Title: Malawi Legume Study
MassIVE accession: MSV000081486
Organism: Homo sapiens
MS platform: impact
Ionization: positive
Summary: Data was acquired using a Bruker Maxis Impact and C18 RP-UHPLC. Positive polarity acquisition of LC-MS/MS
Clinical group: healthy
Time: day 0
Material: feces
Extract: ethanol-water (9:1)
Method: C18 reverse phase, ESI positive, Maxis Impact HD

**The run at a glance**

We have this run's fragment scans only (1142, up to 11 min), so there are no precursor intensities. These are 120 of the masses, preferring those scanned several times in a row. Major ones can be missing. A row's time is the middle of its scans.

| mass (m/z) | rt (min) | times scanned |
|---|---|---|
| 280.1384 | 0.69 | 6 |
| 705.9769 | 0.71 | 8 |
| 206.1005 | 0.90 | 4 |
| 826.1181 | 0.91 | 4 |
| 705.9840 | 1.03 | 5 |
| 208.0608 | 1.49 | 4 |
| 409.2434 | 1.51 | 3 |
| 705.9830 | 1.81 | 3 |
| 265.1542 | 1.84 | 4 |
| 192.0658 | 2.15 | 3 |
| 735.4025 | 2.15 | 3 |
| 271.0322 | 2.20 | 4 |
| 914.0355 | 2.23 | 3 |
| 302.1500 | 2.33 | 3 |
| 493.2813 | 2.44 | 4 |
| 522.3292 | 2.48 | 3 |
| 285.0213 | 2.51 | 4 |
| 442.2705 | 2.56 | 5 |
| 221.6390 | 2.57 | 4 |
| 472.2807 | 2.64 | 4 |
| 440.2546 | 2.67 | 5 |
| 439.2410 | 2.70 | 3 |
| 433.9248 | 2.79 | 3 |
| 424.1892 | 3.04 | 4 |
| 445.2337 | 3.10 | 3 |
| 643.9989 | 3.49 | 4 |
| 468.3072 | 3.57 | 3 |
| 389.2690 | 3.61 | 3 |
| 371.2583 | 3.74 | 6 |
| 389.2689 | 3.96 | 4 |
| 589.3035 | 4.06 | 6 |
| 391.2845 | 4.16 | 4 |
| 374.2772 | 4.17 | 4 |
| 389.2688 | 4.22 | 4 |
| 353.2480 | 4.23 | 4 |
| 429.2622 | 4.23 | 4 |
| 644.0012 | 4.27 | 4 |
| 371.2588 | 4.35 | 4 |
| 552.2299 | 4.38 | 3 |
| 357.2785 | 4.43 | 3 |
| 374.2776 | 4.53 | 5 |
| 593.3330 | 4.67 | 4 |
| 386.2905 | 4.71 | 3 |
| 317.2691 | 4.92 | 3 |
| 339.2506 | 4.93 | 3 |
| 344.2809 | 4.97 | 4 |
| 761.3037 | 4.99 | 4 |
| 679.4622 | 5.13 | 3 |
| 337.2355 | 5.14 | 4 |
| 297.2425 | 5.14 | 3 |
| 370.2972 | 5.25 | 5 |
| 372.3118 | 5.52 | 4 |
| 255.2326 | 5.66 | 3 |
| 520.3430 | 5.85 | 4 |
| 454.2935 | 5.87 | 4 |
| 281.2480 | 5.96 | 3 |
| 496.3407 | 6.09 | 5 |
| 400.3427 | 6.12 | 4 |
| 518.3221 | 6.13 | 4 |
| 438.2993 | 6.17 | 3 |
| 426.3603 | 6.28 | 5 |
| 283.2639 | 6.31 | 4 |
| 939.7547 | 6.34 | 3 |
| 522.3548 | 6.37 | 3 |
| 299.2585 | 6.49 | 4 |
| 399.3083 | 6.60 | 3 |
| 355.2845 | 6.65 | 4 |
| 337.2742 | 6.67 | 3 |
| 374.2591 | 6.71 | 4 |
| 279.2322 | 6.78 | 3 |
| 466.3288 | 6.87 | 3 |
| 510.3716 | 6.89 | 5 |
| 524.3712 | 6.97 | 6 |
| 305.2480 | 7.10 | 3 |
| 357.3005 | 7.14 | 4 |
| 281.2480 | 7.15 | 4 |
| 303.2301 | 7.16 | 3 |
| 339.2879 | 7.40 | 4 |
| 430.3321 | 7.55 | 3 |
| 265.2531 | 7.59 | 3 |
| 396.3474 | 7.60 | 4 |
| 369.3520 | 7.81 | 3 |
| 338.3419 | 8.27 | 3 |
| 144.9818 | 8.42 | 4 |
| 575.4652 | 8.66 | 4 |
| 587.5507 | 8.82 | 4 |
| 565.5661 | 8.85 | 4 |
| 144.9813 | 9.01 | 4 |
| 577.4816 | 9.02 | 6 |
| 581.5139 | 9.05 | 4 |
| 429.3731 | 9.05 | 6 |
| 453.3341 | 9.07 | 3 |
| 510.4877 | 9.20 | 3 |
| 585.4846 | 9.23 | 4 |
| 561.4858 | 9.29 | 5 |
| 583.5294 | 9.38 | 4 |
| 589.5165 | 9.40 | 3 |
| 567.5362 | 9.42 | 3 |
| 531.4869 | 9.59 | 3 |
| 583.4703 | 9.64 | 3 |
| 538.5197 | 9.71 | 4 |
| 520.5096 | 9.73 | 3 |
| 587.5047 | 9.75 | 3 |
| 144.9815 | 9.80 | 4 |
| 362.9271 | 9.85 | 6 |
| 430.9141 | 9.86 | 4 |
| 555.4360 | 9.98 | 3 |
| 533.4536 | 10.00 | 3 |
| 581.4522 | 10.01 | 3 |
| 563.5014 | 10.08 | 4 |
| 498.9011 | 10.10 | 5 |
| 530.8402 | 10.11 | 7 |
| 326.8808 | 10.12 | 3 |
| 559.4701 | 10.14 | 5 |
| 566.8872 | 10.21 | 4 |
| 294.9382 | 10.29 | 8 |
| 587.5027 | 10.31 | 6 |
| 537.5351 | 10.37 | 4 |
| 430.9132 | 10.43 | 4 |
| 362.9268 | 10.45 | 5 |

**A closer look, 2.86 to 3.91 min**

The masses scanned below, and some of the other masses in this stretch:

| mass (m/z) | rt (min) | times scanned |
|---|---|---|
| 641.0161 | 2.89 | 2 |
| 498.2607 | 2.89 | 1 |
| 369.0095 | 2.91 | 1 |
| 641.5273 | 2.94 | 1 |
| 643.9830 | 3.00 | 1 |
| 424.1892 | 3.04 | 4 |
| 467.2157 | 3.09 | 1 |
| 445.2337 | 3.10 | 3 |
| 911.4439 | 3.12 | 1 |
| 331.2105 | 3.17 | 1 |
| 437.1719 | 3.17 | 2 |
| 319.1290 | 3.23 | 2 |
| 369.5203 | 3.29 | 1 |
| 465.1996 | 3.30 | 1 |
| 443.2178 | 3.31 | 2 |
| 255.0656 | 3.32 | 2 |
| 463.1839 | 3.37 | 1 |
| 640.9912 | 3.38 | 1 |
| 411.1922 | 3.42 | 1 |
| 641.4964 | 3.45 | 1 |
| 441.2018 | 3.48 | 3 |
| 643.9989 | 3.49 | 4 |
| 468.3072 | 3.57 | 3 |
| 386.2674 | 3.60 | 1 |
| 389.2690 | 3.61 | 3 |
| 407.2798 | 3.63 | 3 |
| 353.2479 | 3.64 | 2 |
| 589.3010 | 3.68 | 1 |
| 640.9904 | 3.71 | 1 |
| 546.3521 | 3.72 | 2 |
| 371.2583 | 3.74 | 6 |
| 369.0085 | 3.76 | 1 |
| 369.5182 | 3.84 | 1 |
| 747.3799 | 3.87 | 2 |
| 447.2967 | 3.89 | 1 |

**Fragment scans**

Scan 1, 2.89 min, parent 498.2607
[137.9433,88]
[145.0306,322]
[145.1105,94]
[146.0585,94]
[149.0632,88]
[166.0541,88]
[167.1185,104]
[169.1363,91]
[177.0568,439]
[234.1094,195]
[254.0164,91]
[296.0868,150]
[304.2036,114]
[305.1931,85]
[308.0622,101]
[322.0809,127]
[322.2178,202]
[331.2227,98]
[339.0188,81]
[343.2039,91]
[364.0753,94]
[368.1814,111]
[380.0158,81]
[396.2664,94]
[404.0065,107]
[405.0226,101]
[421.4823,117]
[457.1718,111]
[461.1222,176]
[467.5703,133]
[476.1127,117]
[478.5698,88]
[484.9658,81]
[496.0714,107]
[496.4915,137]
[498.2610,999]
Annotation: Tentatively Di-feruloyl-spermidine, COc1cc(C=CC(=O)NCCCCNCCCNC(=O)C=Cc2ccc(O)c(OC)c2)ccc1O or a related isomer (C27H35N3O6, [M+H]+).

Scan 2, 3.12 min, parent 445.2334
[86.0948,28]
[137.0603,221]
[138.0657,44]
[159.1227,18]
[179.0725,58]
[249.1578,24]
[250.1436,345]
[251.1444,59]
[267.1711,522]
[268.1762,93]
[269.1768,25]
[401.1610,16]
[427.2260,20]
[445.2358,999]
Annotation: Tentatively JBIR-94, COc1cc(CCC(=O)NCCCCNC(=O)CCc2ccc(O)c(OC)c2)ccc1O (C24H32N2O6, [M+H]+). Estimated probability 0.64. Likely class: Phenols.
Possible structures for C24H32N2O6 [M+H]+ (probability): JBIR-94, COc1cc(CCC(=O)NCCCCNC(=O)CCc2ccc(O)c(OC)c2)ccc1O (0.64) | not listed (0.36)
Peaks: 137.0603 C8H9O2+ | 179.0725 C13H9N+• | 250.1436 C14H20NO3+ | 267.1711 C14H23N2O3+ | 445.2358 C24H33N2O6+ precursor

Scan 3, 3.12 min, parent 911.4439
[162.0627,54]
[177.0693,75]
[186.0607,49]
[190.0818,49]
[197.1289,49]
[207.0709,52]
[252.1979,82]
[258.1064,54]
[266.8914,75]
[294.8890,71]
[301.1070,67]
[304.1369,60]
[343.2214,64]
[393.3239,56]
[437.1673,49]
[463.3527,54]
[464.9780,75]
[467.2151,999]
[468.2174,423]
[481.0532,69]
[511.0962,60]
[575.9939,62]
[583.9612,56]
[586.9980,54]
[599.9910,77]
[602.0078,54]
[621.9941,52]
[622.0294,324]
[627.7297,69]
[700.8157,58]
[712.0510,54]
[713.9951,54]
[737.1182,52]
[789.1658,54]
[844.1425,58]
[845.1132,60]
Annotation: Comes out with scan 2, and together they fit one molecule, C24H32N2O6, as [M+H]+ there and [2M+Na]+ here. Tentatively JBIR-94, COc1cc(CCC(=O)NCCCCNC(=O)CCc2ccc(O)c(OC)c2)ccc1O (C24H32N2O6, [2M+Na]+). Estimated probability 0.61. Likely class: Phenols. This ion alone may not settle the call.
Peaks: 162.0627 C6H9N3NaO+ | 177.0693 C14H9+ | 186.0607 C4H12NO7+ | 190.0818 C6H12N3O4+ | 258.1064 C8H17N3NaO5+ | 304.1369 C11H23NNaO7+

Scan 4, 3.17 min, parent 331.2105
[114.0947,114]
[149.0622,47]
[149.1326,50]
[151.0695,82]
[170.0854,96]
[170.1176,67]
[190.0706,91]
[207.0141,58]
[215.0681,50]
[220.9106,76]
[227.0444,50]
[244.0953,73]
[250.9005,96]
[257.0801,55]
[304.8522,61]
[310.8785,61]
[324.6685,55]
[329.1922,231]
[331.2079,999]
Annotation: By mass alone: 170.1176 C9H16NO2+, 149.1326 C11H17+.

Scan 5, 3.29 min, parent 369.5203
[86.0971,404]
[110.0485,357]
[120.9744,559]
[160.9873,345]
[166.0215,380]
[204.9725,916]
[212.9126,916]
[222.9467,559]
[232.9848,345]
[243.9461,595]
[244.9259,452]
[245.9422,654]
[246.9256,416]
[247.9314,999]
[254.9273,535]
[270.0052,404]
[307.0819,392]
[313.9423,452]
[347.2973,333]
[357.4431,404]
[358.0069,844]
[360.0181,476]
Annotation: Reads as inorganic or metal-containing ion. Estimated probability 0.65.

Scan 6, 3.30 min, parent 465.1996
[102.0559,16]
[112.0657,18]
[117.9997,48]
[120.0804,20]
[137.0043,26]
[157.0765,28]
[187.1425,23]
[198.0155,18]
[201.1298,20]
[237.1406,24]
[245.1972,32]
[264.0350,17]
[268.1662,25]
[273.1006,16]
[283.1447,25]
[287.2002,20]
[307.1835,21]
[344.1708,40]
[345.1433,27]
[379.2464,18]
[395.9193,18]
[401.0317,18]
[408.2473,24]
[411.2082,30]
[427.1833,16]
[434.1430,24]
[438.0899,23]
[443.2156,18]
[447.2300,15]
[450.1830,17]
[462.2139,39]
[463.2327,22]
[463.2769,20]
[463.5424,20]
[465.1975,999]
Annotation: Best ion formula, uncertain: C24H30N2NaO6+. This ion alone may not settle the call.

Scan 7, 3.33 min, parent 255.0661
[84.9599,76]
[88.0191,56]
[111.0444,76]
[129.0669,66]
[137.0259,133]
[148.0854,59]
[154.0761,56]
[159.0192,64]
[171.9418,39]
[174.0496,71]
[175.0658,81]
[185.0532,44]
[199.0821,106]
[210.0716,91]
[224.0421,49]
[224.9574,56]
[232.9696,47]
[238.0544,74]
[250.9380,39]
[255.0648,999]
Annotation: Best ion formula, uncertain: C15H11O4+. A better scan would help confirm this.

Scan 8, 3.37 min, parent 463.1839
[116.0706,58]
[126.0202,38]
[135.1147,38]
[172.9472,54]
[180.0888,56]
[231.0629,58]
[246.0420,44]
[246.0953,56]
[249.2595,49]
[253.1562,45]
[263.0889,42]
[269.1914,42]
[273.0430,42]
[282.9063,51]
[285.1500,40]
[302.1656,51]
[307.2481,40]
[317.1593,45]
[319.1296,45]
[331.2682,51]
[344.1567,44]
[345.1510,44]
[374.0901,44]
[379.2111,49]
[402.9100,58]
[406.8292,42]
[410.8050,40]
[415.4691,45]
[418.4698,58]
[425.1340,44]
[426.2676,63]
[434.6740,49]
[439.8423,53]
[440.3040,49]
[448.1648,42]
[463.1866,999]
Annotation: Best ion formula, uncertain: C24H28N2NaO6+. A better scan would help confirm this.

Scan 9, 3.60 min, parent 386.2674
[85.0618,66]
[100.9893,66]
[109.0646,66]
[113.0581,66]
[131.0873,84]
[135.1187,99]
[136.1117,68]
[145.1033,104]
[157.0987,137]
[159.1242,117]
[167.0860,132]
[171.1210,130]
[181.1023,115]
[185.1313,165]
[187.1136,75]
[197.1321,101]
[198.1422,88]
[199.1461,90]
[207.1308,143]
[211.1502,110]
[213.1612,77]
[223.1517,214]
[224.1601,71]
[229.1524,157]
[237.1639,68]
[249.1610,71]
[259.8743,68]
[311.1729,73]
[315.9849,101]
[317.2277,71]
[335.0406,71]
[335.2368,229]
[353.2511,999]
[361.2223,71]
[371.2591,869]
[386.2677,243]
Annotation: By mass alone: 136.1117 C9H14N+.

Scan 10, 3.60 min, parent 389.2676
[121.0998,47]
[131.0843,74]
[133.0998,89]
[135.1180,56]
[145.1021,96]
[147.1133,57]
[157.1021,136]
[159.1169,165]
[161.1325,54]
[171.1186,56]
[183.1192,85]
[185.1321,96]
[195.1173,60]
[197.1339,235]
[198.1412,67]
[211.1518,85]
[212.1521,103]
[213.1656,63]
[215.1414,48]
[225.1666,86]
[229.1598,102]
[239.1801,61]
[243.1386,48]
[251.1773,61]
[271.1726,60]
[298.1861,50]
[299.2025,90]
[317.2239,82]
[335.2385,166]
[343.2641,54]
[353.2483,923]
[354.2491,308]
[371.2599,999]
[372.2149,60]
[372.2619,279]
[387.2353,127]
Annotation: The ion is C24H37O4+. Estimated probability 0.98. Likely class: Steroids and steroid derivatives. A better scan would help confirm this.
Possible structures (probability): 3,12-Diketocholanic acid, CC(CCC(=O)O)C1CCC2C3CCC4CC(=O)CCC4(C)C3CC(=O)C12C as [M+H]+ (0.24) | 7alpha-hydroxy-3-oxochol-4-en-24-oate, CC(CCC(=O)O)C1CCC2C3C(O)CC4=CC(=O)CCC4(C)C3CCC12C as [M+H]+ (0.03) | 3beta,7alpha,12alpha-Trihydroxychol-5-en-24-oic Acid, CC(CCC(=O)O)C1CCC2C3C(O)C=C4CC(O)CCC4(C)C3CC(O)C12C as [M+H-H2O]+ (0.03) | not listed (0.70)
Peaks: 157.1021 C12H13+ | 159.1169 C12H15+ | 161.1325 C12H17+ | 185.1321 C14H17+ | 195.1173 C15H15+ | 229.1598 C16H21O+ | 239.1801 C18H23+ | 243.1386 C16H19O2+ | 335.2385 C24H31O+ (3 H2O lost) | 343.2641 C23H35O2+ (CH2O2 lost) | 353.2483 C24H33O2+ (2 H2O lost) | 371.2599 C24H35O3+ (H2O lost)

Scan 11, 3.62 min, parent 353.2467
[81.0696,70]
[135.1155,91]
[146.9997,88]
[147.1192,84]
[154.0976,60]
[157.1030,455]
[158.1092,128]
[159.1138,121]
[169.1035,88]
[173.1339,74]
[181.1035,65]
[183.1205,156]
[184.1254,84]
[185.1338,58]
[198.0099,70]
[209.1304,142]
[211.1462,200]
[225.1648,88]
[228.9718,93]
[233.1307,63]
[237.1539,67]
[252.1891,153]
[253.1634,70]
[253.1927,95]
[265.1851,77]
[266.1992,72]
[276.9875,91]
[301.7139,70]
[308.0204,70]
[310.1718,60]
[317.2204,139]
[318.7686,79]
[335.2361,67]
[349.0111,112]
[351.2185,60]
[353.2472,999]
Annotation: Best ion formula, uncertain: C24H33O2+. A better scan would help confirm this.

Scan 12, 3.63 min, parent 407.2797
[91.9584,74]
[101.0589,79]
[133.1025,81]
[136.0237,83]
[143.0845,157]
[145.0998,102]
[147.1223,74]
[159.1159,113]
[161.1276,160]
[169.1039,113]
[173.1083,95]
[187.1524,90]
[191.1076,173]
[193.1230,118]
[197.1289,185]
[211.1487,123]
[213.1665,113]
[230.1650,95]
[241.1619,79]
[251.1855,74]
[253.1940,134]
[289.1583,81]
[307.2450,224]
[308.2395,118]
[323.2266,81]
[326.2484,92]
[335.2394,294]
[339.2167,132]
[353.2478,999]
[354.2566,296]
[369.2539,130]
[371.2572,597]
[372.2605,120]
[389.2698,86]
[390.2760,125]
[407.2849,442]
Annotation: C24H39O5+; most likely C24H38O5 as [M+H]+. No structure assigned. Estimated probability 0.71. Likely class: Steroids and steroid derivatives.
Possible structures for C24H38O5 [M+H]+ (probability): 7-Ketodeoxycholic acid, CC(CCC(=O)O)C1CCC2C3C(=O)CC4CC(O)CCC4(C)C3CC(O)C12C (0.07) | 3alpha,12beta-Dihydroxy-11-oxo-5beta-cholan-24-oic Acid, CC(CCC(=O)O)C1CCC2C3CCC4CC(O)CCC4(C)C3C(=O)C(O)C12C (0.05) | 3-alpha-7-beta-12-keto, CC(CCC(=O)O)C1CCC2C3C(O)CC4CC(O)CCC4(C)C3CC(=O)C12C (0.04) | not listed (0.84)
Peaks: 101.0589 C5H9O2+ | 143.0845 C11H11+ | 159.1159 C12H15+ | 193.1230 C12H17O2+ | 211.1487 C16H19+ | 251.1855 C12H27O5+ | 339.2167 C19H31O5+ (C5H8 lost) | 353.2478 C24H33O2+ (3 H2O lost) | 354.2566 C24H34O2+• | 371.2572 C24H35O3+ (2 H2O lost) | 389.2698 C24H37O4+ (H2O lost) | 390.2760 C24H38O4+•

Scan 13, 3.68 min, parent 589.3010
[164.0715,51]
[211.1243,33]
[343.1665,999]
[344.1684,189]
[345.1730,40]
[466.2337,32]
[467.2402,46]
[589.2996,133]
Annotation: Tentatively C=CC1=C(C)C(CC2=NC(=Cc3[nH]c(CC4NC(=O)C(C)=C4CC)c(C)c3CCC(=O)O)C(CCC(=O)O)=C2C)NC1=O (C33H40N4O6, [M+H]+). Estimated probability 0.61. Likely class: Tetrapyrroles and derivatives.
Possible structures for C33H40N4O6 [M+H]+ (probability): C=CC1=C(C)C(CC2=NC(=Cc3[nH]c(CC4NC(=O)C(C)=C4CC)c(C)c3CCC(=O)O)C(CCC(=O)O)=C2C)NC1=O (0.61) | not listed (0.39)
Peaks: 343.1665 C19H23N2O4+ | 589.2996 C33H41N4O6+ precursor

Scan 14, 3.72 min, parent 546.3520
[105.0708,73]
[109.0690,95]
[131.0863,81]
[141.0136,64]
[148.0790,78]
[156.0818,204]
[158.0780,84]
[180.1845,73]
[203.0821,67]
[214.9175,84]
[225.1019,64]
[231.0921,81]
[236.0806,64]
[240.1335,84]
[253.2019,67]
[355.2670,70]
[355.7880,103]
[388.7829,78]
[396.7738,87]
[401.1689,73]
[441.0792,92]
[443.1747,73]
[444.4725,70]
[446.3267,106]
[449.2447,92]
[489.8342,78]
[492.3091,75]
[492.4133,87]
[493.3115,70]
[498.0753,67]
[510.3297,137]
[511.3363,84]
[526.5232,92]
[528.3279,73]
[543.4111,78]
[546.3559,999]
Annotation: The ion is C30H48N3O6+. A better scan would help confirm this.

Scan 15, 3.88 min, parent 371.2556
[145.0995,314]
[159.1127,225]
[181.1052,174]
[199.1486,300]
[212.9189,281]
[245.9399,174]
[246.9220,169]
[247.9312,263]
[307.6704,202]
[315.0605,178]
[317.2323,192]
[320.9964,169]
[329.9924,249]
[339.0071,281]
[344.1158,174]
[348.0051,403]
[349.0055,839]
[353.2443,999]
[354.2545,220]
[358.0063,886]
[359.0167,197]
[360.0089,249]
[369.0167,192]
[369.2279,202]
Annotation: Losses from the precursor: H2O to 353.2443. By mass alone: 159.1127 C7H15N2O2+.

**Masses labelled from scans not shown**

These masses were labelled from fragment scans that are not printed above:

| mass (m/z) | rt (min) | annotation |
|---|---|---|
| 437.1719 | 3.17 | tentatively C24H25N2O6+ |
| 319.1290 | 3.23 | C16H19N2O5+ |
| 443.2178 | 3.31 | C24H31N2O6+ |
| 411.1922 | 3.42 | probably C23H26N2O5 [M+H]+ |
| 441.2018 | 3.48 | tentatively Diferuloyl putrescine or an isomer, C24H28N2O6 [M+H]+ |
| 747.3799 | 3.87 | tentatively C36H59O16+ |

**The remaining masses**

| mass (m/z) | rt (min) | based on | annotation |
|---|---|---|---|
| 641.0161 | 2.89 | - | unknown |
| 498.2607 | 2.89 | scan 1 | tentatively Di-feruloyl-spermidine or an isomer, C27H35N3O6 [M+H]+ |
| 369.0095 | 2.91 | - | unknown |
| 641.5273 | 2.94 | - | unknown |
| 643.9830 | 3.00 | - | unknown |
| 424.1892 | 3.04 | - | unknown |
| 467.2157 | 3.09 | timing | probably [M+Na]+ of the molecule that gives 445.2337 (tentatively JBIR-94) |
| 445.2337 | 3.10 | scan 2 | tentatively JBIR-94, C24H32N2O6 [M+H]+ |
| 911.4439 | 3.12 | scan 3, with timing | probably [2M+Na]+ of the molecule that gives 445.2337 (tentatively JBIR-94) |
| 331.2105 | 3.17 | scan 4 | unknown |
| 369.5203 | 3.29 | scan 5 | probably an inorganic or metal-containing ion |
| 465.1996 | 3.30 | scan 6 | tentatively C24H30N2NaO6+ |
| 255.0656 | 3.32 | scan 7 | tentatively C15H11O4+ |
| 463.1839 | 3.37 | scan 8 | tentatively C24H28N2NaO6+ |
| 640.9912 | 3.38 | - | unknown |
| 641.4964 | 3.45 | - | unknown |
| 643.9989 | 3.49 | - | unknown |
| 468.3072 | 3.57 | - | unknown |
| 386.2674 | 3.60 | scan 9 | unknown |
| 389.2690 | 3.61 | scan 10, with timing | probably [M+H-H2O]+ of the molecule that gives 407.2798 (C24H38O5) |
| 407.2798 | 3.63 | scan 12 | probably C24H38O5 [M+H]+ |
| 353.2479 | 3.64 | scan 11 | tentatively C24H33O2+ |
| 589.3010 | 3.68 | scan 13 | tentatively C=CC1=C(C)C(CC2=NC(=Cc3[nH]c(CC4NC(=O)C(C)=C4CC)c(C)c3CCC(=O)O)C(CCC(=O)O)=C2C)NC1=O, C33H40N4O6 [M+H]+ |
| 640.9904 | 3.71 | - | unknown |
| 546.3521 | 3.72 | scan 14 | probably C30H48N3O6+ |
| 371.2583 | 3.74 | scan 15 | unknown |
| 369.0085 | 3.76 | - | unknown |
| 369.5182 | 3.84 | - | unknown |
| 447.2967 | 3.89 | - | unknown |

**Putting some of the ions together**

- At 3.10 min, 3 masses probably come from one molecule, tentatively JBIR-94 (C24H32N2O6): 445.2337 [M+H]+, 467.2157 [M+Na]+ and 911.4439 [2M+Na]+.
- At 3.63 min, 2 masses probably come from one molecule, C24H38O5: 407.2798 [M+H]+ and 389.2690 [M+H-H2O]+.